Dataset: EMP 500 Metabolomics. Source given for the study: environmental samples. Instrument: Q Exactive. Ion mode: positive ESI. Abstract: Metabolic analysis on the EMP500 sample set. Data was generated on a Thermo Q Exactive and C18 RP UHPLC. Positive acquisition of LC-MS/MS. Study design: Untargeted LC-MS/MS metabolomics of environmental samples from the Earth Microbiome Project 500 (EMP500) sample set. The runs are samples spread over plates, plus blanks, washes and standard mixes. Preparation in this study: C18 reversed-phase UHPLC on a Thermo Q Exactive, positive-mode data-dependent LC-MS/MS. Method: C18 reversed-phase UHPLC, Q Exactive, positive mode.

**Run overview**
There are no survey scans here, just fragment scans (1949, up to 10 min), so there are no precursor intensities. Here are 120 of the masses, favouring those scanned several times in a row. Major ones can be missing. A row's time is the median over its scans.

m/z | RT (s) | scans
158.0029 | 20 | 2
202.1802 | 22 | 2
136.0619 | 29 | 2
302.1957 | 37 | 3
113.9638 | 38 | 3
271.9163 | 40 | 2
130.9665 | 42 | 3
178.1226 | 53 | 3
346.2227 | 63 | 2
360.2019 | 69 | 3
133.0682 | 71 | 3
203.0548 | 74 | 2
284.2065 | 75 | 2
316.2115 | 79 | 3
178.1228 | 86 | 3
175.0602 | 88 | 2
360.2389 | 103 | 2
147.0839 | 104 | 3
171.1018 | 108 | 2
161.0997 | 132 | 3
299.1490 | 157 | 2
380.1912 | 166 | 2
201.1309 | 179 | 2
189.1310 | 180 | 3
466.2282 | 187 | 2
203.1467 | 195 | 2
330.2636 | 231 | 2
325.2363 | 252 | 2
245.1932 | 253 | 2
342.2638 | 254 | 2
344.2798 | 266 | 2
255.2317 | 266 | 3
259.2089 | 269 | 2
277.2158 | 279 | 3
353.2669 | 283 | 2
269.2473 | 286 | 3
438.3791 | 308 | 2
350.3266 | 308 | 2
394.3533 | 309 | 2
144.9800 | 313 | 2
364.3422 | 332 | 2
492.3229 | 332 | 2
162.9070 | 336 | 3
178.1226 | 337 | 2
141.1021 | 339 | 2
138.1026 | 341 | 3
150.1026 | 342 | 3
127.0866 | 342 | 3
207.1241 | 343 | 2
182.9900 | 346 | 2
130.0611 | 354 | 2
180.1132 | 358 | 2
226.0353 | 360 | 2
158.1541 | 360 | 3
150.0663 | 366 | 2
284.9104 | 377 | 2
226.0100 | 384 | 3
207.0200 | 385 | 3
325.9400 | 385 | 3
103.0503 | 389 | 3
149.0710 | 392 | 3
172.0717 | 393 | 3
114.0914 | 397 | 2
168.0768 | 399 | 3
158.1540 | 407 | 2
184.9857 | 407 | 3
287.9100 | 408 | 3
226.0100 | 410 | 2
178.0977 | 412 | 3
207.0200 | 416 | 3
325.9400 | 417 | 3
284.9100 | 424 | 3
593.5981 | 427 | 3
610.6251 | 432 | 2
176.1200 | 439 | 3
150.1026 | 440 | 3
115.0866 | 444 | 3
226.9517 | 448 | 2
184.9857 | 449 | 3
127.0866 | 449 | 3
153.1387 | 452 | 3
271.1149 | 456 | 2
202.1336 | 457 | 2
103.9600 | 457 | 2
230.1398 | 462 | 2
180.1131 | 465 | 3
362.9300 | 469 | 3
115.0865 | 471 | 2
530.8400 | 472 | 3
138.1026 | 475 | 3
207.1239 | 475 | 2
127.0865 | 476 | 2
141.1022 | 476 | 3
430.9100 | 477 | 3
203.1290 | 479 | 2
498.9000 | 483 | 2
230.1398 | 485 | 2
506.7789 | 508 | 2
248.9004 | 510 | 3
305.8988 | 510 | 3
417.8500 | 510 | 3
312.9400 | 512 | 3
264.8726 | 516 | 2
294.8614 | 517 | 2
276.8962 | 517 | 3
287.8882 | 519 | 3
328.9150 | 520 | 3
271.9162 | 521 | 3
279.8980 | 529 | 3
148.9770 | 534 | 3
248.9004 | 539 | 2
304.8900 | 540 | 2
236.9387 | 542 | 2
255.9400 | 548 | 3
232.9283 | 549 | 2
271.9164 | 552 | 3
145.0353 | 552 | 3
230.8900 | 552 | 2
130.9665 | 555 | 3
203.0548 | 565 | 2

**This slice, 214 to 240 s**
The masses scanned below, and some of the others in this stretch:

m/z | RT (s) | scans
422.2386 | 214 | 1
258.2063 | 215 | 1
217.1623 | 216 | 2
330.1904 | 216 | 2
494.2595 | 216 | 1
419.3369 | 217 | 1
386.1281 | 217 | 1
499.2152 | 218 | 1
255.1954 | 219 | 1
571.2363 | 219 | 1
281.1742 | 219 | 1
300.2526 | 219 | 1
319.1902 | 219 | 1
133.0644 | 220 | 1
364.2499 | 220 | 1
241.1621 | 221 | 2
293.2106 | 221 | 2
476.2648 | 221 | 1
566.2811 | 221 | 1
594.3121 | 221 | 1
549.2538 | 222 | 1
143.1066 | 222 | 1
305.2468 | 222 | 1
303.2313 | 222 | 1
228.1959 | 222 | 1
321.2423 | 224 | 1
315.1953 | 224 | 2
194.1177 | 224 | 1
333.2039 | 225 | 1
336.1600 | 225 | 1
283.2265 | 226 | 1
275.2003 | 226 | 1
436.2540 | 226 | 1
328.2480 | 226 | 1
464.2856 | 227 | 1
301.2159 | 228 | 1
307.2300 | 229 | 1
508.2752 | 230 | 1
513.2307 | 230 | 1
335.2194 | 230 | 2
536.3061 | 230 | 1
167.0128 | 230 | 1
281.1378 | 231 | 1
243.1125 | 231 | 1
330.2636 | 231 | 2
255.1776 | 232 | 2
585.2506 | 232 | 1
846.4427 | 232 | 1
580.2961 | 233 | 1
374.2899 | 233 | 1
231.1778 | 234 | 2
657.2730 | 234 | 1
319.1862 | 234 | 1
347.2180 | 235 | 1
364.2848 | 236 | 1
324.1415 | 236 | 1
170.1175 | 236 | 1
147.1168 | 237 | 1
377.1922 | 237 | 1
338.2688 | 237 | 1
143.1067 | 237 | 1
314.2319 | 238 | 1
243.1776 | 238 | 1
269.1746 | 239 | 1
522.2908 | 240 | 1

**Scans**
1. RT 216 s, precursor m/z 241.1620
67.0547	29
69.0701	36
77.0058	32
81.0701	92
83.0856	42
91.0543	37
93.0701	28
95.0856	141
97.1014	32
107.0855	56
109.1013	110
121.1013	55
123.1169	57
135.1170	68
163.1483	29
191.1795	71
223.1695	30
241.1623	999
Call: Ion C14H25OS+, likely [M+H]+ of C14H24OS; structure open.
Peak assignments:
m/z 67.0547 C5H7+
m/z 69.0701 C5H9+
m/z 77.0058 C2H5OS+
m/z 81.0701 C6H9+
m/z 83.0856 C6H11+
m/z 91.0543 C7H7+
m/z 93.0701 C7H9+
m/z 95.0856 C7H11+
m/z 97.1014 C7H13+
m/z 107.0855 C8H11+
m/z 109.1013 C8H13+
m/z 121.1013 C9H13+
m/z 123.1169 C9H15+
m/z 135.1170 C10H15+
m/z 163.1483 C12H19+ (C2H6OS lost)
m/z 191.1795 C14H23+ (H2OS lost)
m/z 241.1623 C14H25OS+ precursor

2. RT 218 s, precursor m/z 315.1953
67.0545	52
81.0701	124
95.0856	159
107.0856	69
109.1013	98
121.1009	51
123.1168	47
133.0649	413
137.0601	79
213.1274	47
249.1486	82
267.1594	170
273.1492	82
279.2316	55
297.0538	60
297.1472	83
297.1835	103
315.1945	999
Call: Ion formula C20H27O3+; adduct and structure open.
Structure candidates for C20H26O3 [M+H]+, most likely first:
15% Kahweol, CC12C=Cc3occc3C1CCC13CC(CCC12)C(O)(CO)C3
85% something else
Peak assignments:
m/z 67.0545 C5H7+
m/z 81.0701 C6H9+
m/z 95.0856 C7H11+
m/z 107.0856 C8H11+
m/z 109.1013 C8H13+
m/z 121.1009 C9H13+
m/z 123.1168 C9H15+
m/z 133.0649 C9H9O+
m/z 137.0601 C8H9O2+
m/z 213.1274 C15H17O+
m/z 249.1486 C15H21O3+ (C5H6 lost)
m/z 273.1492 C17H21O3+ (C3H6 lost)
m/z 297.1835 C20H25O2+ (H2O lost)
m/z 315.1945 C20H27O3+ precursor

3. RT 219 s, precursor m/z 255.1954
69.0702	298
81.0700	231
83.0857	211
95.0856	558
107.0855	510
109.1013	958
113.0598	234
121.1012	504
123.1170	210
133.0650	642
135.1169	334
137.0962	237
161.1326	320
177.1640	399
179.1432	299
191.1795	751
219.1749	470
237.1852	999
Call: Ion formula C15H27O3+; adduct and structure open.
Peak assignments:
m/z 69.0702 C5H9+
m/z 81.0700 C6H9+
m/z 83.0857 C6H11+
m/z 95.0856 C7H11+
m/z 107.0855 C8H11+
m/z 109.1013 C8H13+
m/z 113.0598 C6H9O2+
m/z 121.1012 C9H13+
m/z 123.1170 C9H15+
m/z 133.0650 C9H9O+
m/z 135.1169 C10H15+
m/z 137.0962 C9H13O+
m/z 161.1326 C12H17+
m/z 177.1640 C13H21+ (C2H6O3 lost)
m/z 179.1432 C12H19O+ (C3H8O2 lost)
m/z 191.1795 C14H23+ (CH2O2 + H2O lost)
m/z 219.1749 C15H23O+ (2 H2O lost)
m/z 237.1852 C15H25O2+ (H2O lost)

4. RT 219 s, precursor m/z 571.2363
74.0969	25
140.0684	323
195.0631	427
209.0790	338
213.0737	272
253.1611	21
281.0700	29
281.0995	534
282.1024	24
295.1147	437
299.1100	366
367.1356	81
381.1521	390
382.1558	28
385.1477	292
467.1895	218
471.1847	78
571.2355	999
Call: Ion C25H40NaO13+, likely [M+Na]+ of C25H40O13; structure open. Class: Carboxylic acids and derivatives.
Structure candidates for C25H40O13 [M+Na]+, most likely first:
18% COC(=O)CC(C)OC(=O)CC(C)OC(=O)CC(C)OC(=O)CC(C)OC(=O)CC(C)OC(=O)CC(C)O (in silico)
4% CCC(O)C(=O)OC(CC)C(=O)OC(CC)C(=O)OC(CC)C(=O)OC(CC)C(=O)OC(CC)C(=O)OC
78% something else
Peak assignments:
m/z 195.0631 C8H12NaO4+
m/z 209.0790 C9H14NaO4+
m/z 213.0737 C8H14NaO5+
m/z 281.0995 C12H18NaO6+
m/z 295.1147 C13H20NaO6+
m/z 299.1100 C12H20NaO7+
m/z 367.1356 C16H24NaO8+
m/z 381.1521 C17H26NaO8+
m/z 571.2355 C25H40NaO13+ precursor

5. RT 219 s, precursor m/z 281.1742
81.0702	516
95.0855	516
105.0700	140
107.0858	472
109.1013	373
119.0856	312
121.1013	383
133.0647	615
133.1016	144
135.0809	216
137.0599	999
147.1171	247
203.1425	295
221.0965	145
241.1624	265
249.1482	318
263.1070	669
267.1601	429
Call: Ion C16H25O4+, likely [M+H]+ of C16H24O4; structure open.
Peak assignments:
m/z 81.0702 C6H9+
m/z 95.0855 C7H11+
m/z 105.0700 C8H9+
m/z 107.0858 C8H11+
m/z 109.1013 C8H13+
m/z 119.0856 C9H11+
m/z 121.1013 C9H13+
m/z 133.0647 C9H9O+
m/z 133.1016 C10H13+
m/z 135.0809 C9H11O+
m/z 137.0599 C8H9O2+
m/z 147.1171 C11H15+
m/z 203.1425 C14H19O+ (C2H6O3 lost)
m/z 249.1482 C15H21O3+ (CH4O lost)
m/z 267.1601 C15H23O4+ (CH2 lost)

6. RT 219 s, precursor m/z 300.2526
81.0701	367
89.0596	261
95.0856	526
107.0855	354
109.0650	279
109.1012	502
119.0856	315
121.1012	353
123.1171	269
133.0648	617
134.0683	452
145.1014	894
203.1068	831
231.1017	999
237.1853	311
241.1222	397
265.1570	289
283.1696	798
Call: Ion C17H34NO3+, likely [M+NH4]+ of C17H30O3; structure open. A better scan would help confirm this.
Peak assignments:
m/z 81.0701 C6H9+
m/z 95.0856 C7H11+
m/z 107.0855 C8H11+
m/z 109.0650 C7H9O+
m/z 109.1012 C8H13+
m/z 119.0856 C9H11+
m/z 121.1012 C9H13+
m/z 123.1171 C9H15+
m/z 133.0648 C9H9O+
m/z 145.1014 C11H13+
m/z 237.1853 C15H25O2+

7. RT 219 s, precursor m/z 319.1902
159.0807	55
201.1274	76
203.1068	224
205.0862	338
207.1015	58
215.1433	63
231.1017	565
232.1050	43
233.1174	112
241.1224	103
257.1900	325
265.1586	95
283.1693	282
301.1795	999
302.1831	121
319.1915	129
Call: Ion formula C19H27O4+; adduct and structure open.
Peak assignments:
m/z 159.0807 C11H11O+
m/z 201.1274 C14H17O+
m/z 203.1068 C13H15O2+
m/z 205.0862 C12H13O3+
m/z 207.1015 C12H15O3+
m/z 215.1433 C15H19O+
m/z 231.1017 C14H15O3+ (C5H12O lost)
m/z 233.1174 C14H17O3+ (C5H10O lost)
m/z 241.1224 C16H17O2+
m/z 257.1900 C18H25O+ (CH2O3 lost)
m/z 265.1586 C19H21O+ (3 H2O lost)
m/z 283.1693 C19H23O2+ (2 H2O lost)
m/z 301.1795 C19H25O3+ (H2O lost)
m/z 319.1915 C19H27O4+ precursor

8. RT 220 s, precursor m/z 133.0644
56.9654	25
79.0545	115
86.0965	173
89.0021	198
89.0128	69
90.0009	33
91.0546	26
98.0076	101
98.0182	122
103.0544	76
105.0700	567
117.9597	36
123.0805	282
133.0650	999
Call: Neutral losses: CO to 105.0700, CH2O to 103.0544. Small ions: 105.0700 C8H9+, 103.0544 C8H7+, 86.0965 C5H12N+, 79.0545 C6H7+. Often a marker: 86.0965 (leucine or isoleucine immonium); isomers are possible. Formula: undetermined. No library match.

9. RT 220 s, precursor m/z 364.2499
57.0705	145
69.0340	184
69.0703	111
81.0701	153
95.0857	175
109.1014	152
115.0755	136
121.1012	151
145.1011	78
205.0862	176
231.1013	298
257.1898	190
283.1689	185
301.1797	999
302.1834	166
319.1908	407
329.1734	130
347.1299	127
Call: Ion C21H34NO4+, likely [M+NH4]+ of C21H30O4; structure open.
Peak assignments:
m/z 57.0705 C4H9+
m/z 69.0340 C4H5O+
m/z 69.0703 C5H9+
m/z 81.0701 C6H9+
m/z 95.0857 C7H11+
m/z 109.1014 C8H13+
m/z 115.0755 C6H11O2+
m/z 121.1012 C9H13+
m/z 145.1011 C11H13+
m/z 205.0862 C12H13O3+
m/z 257.1898 C18H25O+
m/z 283.1689 C19H23O2+
m/z 301.1797 C19H25O3+
m/z 319.1908 C19H27O4+ (C2H7N lost)

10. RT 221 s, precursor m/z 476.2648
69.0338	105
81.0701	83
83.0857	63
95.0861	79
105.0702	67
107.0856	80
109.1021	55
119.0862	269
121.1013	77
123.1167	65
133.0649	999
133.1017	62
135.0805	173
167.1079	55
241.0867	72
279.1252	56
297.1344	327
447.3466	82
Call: Ion formula C26H38NO7+; adduct and structure open. A better scan would help confirm this.
Peak assignments:
m/z 69.0338 C4H5O+
m/z 81.0701 C6H9+
m/z 83.0857 C6H11+
m/z 95.0861 C7H11+
m/z 105.0702 C8H9+
m/z 107.0856 C8H11+
m/z 109.1021 C8H13+
m/z 119.0862 C9H11+
m/z 121.1013 C9H13+
m/z 123.1167 C9H15+
m/z 133.0649 C9H9O+
m/z 133.1017 C10H13+
m/z 135.0805 C9H11O+
m/z 241.0867 C15H13O3+
m/z 297.1344 C15H21O6+

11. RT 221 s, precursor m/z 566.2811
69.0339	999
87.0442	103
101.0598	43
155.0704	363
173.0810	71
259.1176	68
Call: Appears at about the same time as scan 4, and the two masses fit one molecule, C25H40O13, as [M+Na]+ there and [M+NH4]+ here. That would make the ion C25H44NO13+.
Structure candidates for C25H40O13 [M+NH4]+, most likely first:
20% COC(=O)CC(C)OC(=O)CC(C)OC(=O)CC(C)OC(=O)CC(C)OC(=O)CC(C)OC(=O)CC(C)O (in silico)
80% something else
Peak assignments:
m/z 69.0339 C4H5O+
m/z 87.0442 C4H7O2+
m/z 101.0598 C5H9O2+
m/z 155.0704 C8H11O3+
m/z 173.0810 C8H13O4+
m/z 259.1176 C12H19O6+

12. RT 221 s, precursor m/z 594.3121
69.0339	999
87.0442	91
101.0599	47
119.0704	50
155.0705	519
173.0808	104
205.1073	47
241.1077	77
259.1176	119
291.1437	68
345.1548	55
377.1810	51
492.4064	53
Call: Ion C27H48NO13+, likely [M+NH4]+ of C27H44O13; structure open.
Structure candidates for C27H44O13 [M+NH4]+, most likely first:
12% CC(O)CC(=O)OC(C)CC(=O)OC(C)CC(=O)OC(C)CC(=O)OC(C)CC(=O)OC(C)CC(=O)OC(C)C (in silico)
7% CCOC(=O)CC(C)OC(=O)CC(C)OC(=O)CC(C)OC(=O)CC(C)OC(=O)CC(C)OC(=O)CC(C)OC (in silico)
81% something else
Peak assignments:
m/z 69.0339 C4H5O+
m/z 87.0442 C4H7O2+
m/z 101.0599 C5H9O2+
m/z 119.0704 C5H11O3+
m/z 155.0705 C8H11O3+
m/z 173.0808 C8H13O4+
m/z 205.1073 C9H17O5+
m/z 241.1077 C12H17O5+
m/z 259.1176 C12H19O6+
m/z 291.1437 C13H23O7+
m/z 345.1548 C16H25O8+
m/z 377.1810 C17H29O9+

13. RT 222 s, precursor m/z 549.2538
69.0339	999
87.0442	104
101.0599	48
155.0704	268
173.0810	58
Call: Appears at about the same time as scan 4, and together they fit one molecule, C25H40O13, as [M+Na]+ there and [M+H]+ here. That would make the ion C25H41O13+.
Peak assignments:
m/z 69.0339 C4H5O+
m/z 87.0442 C4H7O2+
m/z 101.0599 C5H9O2+
m/z 155.0704 C8H11O3+
m/z 173.0810 C8H13O4+

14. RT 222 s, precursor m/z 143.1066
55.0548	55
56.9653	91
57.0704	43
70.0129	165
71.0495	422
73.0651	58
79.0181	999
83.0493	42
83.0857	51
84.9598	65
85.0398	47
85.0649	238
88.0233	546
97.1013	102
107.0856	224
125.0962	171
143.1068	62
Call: Ion C8H15O2+, likely [M+H]+ of C8H14O2; structure open. Much of the strong signal is not assigned to this ion.

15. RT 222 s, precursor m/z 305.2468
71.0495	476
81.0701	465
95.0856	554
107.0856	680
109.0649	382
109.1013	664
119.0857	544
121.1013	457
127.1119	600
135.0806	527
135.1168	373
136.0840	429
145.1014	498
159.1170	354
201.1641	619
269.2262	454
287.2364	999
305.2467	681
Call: Ion formula C20H33O2+; adduct and structure open.
Peak assignments:
m/z 71.0495 C4H7O+
m/z 81.0701 C6H9+
m/z 95.0856 C7H11+
m/z 107.0856 C8H11+
m/z 109.0649 C7H9O+
m/z 109.1013 C8H13+
m/z 119.0857 C9H11+
m/z 121.1013 C9H13+
m/z 127.1119 C8H15O+
m/z 135.0806 C9H11O+
m/z 135.1168 C10H15+
m/z 145.1014 C11H13+
m/z 159.1170 C12H15+
m/z 201.1641 C15H21+
m/z 269.2262 C20H29+ (2 H2O lost)
m/z 287.2364 C20H31O+ (H2O lost)
m/z 305.2467 C20H33O2+ precursor

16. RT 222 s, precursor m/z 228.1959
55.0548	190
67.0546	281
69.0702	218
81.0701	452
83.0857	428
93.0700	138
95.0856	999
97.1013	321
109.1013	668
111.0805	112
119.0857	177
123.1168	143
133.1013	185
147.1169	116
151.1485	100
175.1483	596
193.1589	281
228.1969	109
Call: Ion formula C13H26NO2+; adduct and structure open.
Peak assignments:
m/z 55.0548 C4H7+
m/z 67.0546 C5H7+
m/z 69.0702 C5H9+
m/z 81.0701 C6H9+
m/z 83.0857 C6H11+
m/z 93.0700 C7H9+
m/z 95.0856 C7H11+
m/z 97.1013 C7H13+
m/z 109.1013 C8H13+
m/z 111.0805 C7H11O+
m/z 119.0857 C9H11+
m/z 123.1168 C9H15+
m/z 133.1013 C10H13+
m/z 147.1169 C11H15+
m/z 151.1485 C11H19+ (C2H7NO2 lost)
m/z 175.1483 C13H19+ (2 H2O + NH3 lost)
m/z 193.1589 C13H21O+ (H2O + NH3 lost)
m/z 228.1969 C13H26NO2+ precursor

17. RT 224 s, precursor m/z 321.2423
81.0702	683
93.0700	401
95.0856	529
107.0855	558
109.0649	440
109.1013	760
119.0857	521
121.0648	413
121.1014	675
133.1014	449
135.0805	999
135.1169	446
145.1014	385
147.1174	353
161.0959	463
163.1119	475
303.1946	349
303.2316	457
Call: Ion C20H33O3+, likely [M+H]+ of C20H32O3; structure open.
Peak assignments:
m/z 81.0702 C6H9+
m/z 93.0700 C7H9+
m/z 95.0856 C7H11+
m/z 107.0855 C8H11+
m/z 109.0649 C7H9O+
m/z 109.1013 C8H13+
m/z 119.0857 C9H11+
m/z 121.0648 C8H9O+
m/z 121.1014 C9H13+
m/z 133.1014 C10H13+
m/z 135.0805 C9H11O+
m/z 135.1169 C10H15+
m/z 145.1014 C11H13+
m/z 147.1174 C11H15+
m/z 161.0959 C11H13O+
m/z 163.1119 C11H15O+
m/z 303.2316 C20H31O2+ (H2O lost)

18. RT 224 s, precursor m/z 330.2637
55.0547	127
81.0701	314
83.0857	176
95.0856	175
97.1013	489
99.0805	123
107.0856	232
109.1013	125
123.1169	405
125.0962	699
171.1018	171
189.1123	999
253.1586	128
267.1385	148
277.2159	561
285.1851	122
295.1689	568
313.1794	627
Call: Ion C18H36NO4+, likely [M+NH4]+ of C18H32O4; structure open.
Peak assignments:
m/z 55.0547 C4H7+
m/z 81.0701 C6H9+
m/z 83.0857 C6H11+
m/z 95.0856 C7H11+
m/z 97.1013 C7H13+
m/z 99.0805 C6H11O+
m/z 107.0856 C8H11+
m/z 109.1013 C8H13+
m/z 123.1169 C9H15+
m/z 125.0962 C8H13O+
m/z 171.1018 C9H15O3+
m/z 189.1123 C9H17O4+
m/z 277.2159 C18H29O2+ (2 H2O + NH3 lost)

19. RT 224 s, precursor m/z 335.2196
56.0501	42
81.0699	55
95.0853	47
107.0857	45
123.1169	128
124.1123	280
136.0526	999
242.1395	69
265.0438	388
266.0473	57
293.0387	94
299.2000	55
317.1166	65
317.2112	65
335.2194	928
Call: Appears at about the same time as scan 18, and together they fit one molecule, C18H32O4, as [M+NH4]+ there and [M+Na]+ here. From this scan alone: Small ions: 124.1123 C8H14N+, 123.1169 C9H15+, 81.0699 C6H9+. Formula: undetermined. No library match.

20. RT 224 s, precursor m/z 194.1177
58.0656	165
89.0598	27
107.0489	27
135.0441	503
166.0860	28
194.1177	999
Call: Ion C11H16NO2+, likely [M]+ of C11H16NO2; structure open.
Structure candidates for C11H16NO2 [M]+, most likely first:
57% (4-carboxyphenyl)methyl-trimethylazanium, C[N+](C)(C)Cc1ccc(C(=O)O)cc1
6% (3-carboxyphenyl)methyl-trimethylazanium, C[N+](C)(C)Cc1cccc(C(=O)O)c1
37% something else
Peak assignments:
m/z 58.0656 C3H8N+
m/z 107.0489 C7H7O+ (C4H9NO lost)
m/z 135.0441 C8H7O2+ (C3H9N lost)
m/z 166.0860 C9H12NO2+ (C2H4 lost)
m/z 194.1177 C11H16NO2+ precursor

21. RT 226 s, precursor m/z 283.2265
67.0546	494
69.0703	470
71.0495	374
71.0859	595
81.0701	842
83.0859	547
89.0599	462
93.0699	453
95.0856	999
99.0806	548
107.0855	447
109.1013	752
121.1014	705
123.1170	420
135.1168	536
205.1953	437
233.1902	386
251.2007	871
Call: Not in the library, but it fragments like FA 18:3;O offset by -12.0000 = -C. Likely C17H30O3, observed as [M+H]+. Treat the relationship as a lead only.
Peak assignments:
m/z 67.0546 C5H7+
m/z 69.0703 C5H9+
m/z 71.0495 C4H7O+
m/z 71.0859 C5H11+
m/z 81.0701 C6H9+
m/z 83.0859 C6H11+
m/z 93.0699 C7H9+
m/z 95.0856 C7H11+
m/z 99.0806 C6H11O+
m/z 107.0855 C8H11+
m/z 109.1013 C8H13+
m/z 121.1014 C9H13+
m/z 123.1170 C9H15+
m/z 135.1168 C10H15+

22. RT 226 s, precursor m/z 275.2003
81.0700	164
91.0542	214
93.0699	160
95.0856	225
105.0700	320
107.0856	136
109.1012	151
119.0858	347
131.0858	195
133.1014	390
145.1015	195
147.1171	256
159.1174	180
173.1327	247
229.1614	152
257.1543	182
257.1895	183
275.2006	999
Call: Ion formula C18H27O2+; adduct and structure open.
Peak assignments:
m/z 81.0700 C6H9+
m/z 91.0542 C7H7+
m/z 93.0699 C7H9+
m/z 95.0856 C7H11+
m/z 105.0700 C8H9+
m/z 107.0856 C8H11+
m/z 109.1012 C8H13+
m/z 119.0858 C9H11+
m/z 131.0858 C10H11+
m/z 133.1014 C10H13+
m/z 145.1015 C11H13+
m/z 147.1171 C11H15+
m/z 159.1174 C12H15+
m/z 173.1327 C13H17+
m/z 257.1895 C18H25O+ (H2O lost)
m/z 275.2006 C18H27O2+ precursor

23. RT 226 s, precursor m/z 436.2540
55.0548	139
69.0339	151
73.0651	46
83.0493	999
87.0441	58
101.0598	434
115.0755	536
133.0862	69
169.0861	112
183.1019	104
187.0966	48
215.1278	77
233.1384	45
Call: Ion C20H38NO9+, likely [M+NH4]+ of C20H34O9; structure open.
Peak assignments:
m/z 55.0548 C4H7+
m/z 69.0339 C4H5O+
m/z 73.0651 C4H9O+
m/z 83.0493 C5H7O+
m/z 87.0441 C4H7O2+
m/z 101.0598 C5H9O2+
m/z 115.0755 C6H11O2+
m/z 133.0862 C6H13O3+
m/z 169.0861 C9H13O3+
m/z 183.1019 C10H15O3+
m/z 187.0966 C9H15O4+
m/z 215.1278 C11H19O4+
m/z 233.1384 C11H21O5+

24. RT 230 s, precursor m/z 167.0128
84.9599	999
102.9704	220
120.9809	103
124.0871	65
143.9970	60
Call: Likely inorganic or metal-containing ion.

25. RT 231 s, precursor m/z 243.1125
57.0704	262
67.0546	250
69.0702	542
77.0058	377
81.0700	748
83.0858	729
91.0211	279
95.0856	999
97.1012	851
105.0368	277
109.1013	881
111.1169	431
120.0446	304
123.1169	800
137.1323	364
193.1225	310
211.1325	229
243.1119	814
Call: Tentative formulas, best first: C14H15N2O2+ 0.53. Assuming C14H15N2O2+: fragment formulas: 120.0446 C7H6NO+, 95.0856 C7H11+, 83.0858 C6H11+, 81.0700 C6H9+, 69.0702 C5H9+, 67.0546 C5H7+, 57.0704 C4H9+. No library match.

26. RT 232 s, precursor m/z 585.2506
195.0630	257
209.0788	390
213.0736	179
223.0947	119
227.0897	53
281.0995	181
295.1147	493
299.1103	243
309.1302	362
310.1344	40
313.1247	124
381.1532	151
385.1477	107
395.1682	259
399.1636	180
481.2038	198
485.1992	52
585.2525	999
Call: Ion C26H42NaO13+, likely [M+Na]+ of C26H42O13; structure open.
Peak assignments:
m/z 195.0630 C8H12NaO4+
m/z 209.0788 C9H14NaO4+
m/z 213.0736 C8H14NaO5+
m/z 223.0947 C10H16NaO4+
m/z 227.0897 C9H16NaO5+
m/z 281.0995 C12H18NaO6+
m/z 295.1147 C13H20NaO6+
m/z 299.1103 C12H20NaO7+
m/z 309.1302 C14H22NaO6+
m/z 313.1247 C13H22NaO7+
m/z 481.2038 C22H34NaO10+
m/z 485.1992 C21H34NaO11+
m/z 585.2525 C26H42NaO13+ precursor

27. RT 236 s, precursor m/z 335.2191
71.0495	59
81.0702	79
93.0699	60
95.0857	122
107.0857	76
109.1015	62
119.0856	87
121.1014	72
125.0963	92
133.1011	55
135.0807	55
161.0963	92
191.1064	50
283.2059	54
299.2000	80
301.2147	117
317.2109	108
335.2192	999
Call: Comes out with scan 18, and the two masses fit one molecule, C18H32O4, as [M+NH4]+ there and [M+Na]+ here. So this ion is probably C18H32NaO4+.
Peak assignments:
m/z 71.0495 C4H7O+
m/z 81.0702 C6H9+
m/z 93.0699 C7H9+
m/z 95.0857 C7H11+
m/z 107.0857 C8H11+
m/z 109.1015 C8H13+
m/z 119.0856 C9H11+
m/z 121.1014 C9H13+
m/z 125.0963 C8H13O+
m/z 133.1011 C10H13+
m/z 135.0807 C9H11O+
m/z 161.0963 C11H13O+
m/z 317.2109 C18H30NaO3+ (H2O lost)
m/z 335.2192 C18H32NaO4+ precursor

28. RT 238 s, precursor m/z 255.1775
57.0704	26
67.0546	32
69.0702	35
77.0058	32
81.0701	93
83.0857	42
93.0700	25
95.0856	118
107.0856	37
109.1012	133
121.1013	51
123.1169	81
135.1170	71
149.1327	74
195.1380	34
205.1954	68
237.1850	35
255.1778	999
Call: Best ion formula, uncertain: C15H27OS+.
Peak assignments:
m/z 57.0704 C4H9+
m/z 67.0546 C5H7+
m/z 69.0702 C5H9+
m/z 77.0058 C2H5OS+
m/z 81.0701 C6H9+
m/z 83.0857 C6H11+
m/z 93.0700 C7H9+
m/z 95.0856 C7H11+
m/z 107.0856 C8H11+
m/z 109.1012 C8H13+
m/z 121.1013 C9H13+
m/z 123.1169 C9H15+
m/z 135.1170 C10H15+
m/z 149.1327 C11H17+
m/z 205.1954 C15H25+ (H2OS lost)
m/z 255.1778 C15H27OS+ precursor

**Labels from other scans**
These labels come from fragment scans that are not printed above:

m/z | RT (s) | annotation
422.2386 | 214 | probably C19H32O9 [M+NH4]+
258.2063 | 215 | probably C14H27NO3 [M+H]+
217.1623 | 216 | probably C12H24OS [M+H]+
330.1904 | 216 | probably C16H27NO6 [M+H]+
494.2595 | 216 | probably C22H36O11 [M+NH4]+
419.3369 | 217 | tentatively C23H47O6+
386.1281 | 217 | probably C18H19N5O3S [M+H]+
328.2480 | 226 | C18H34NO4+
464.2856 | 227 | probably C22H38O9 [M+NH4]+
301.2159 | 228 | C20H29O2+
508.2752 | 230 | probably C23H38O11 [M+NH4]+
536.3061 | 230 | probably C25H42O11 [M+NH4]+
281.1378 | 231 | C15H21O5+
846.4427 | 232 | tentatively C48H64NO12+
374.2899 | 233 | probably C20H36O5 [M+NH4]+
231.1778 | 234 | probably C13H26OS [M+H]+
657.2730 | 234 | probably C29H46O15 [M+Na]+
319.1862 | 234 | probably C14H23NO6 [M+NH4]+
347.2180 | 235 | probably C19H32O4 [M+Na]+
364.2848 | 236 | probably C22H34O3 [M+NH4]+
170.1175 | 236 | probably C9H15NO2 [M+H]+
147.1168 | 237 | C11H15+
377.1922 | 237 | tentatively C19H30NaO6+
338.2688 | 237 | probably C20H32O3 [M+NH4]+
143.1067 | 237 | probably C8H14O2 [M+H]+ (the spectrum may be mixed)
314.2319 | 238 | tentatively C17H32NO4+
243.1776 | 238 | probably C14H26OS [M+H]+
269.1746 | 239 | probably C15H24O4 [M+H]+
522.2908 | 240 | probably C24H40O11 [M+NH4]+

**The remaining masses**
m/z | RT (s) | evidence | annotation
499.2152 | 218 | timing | probably [M+Na]+ of the molecule that gives 494.2595 (C22H36O11)
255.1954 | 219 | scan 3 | C15H27O3+
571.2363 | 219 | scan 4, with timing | probably [M+Na]+ of the molecule that gives 566.2811 (C25H40O13)
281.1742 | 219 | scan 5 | probably C16H24O4 [M+H]+
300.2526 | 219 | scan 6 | probably C17H30O3 [M+NH4]+
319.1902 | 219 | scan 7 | C19H27O4+
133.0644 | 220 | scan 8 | unlabelled
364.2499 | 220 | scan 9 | probably C21H30O4 [M+NH4]+
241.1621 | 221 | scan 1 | probably C14H24OS [M+H]+
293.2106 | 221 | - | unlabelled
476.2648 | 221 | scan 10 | probably C26H38NO7+
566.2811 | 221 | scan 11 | probably C25H40O13 [M+NH4]+
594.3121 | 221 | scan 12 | probably C27H44O13 [M+NH4]+
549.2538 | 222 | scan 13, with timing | probably [M+H]+ of the molecule that gives 566.2811 (C25H40O13)
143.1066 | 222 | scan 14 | probably C8H14O2 [M+H]+ (the spectrum may be mixed)
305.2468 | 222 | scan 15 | C20H33O2+
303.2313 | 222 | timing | probably [M+H-H2O]+ of the molecule that gives 321.2423 (C20H32O3)
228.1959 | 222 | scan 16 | C13H26NO2+
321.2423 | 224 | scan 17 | probably C20H32O3 [M+H]+
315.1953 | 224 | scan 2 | C20H27O3+
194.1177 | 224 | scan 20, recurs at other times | probably C11H16NO2 [M]+ (perhaps background, or a peak's tail)
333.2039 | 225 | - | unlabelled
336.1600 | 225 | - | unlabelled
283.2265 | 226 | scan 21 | probably C17H30O3 [M+H]+
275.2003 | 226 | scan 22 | C18H27O2+
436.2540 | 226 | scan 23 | probably C20H34O9 [M+NH4]+
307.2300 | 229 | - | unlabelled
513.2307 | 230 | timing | probably [M+Na]+ of the molecule that gives 508.2752 (C23H38O11)
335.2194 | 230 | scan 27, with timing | probably [M+Na]+ of the molecule that gives 330.2636 (C18H32O4)
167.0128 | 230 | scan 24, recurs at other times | probably an inorganic or metal-containing ion (perhaps background, or a peak's tail)
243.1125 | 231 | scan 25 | unlabelled
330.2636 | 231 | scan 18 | probably C18H32O4 [M+NH4]+
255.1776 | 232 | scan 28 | tentatively C15H27OS+
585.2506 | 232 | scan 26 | probably C26H42O13 [M+Na]+
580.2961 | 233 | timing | probably [M+NH4]+ of the molecule that gives 585.2506 (C26H42O13)
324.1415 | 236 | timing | probably [M+Na]+ of the molecule that gives 319.1862 (C14H23NO6)

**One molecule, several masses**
- At 216 s, 2 masses probably come from one molecule, C22H36O11: 494.2595 [M+NH4]+ and 499.2152 [M+Na]+.
- At 221 s, 3 masses probably come from one molecule, C25H40O13: 566.2811 [M+NH4]+, 549.2538 [M+H]+ and 571.2363 [M+Na]+.
- At 224 s, 2 masses probably come from one molecule, C20H32O3: 321.2423 [M+H]+ and 303.2313 [M+H-H2O]+.
- At 230 s, 2 masses probably come from one molecule, C23H38O11: 508.2752 [M+NH4]+ and 513.2307 [M+Na]+.
- At 231 s, 2 masses probably come from one molecule, C18H32O4: 330.2636 [M+NH4]+ and 335.2194 [M+Na]+.
- At 232 s, 2 masses probably come from one molecule, C26H42O13: 585.2506 [M+Na]+ and 580.2961 [M+NH4]+.
- At 234 s, 2 masses probably come from one molecule, C14H23NO6: 319.1862 [M+NH4]+ and 324.1415 [M+Na]+.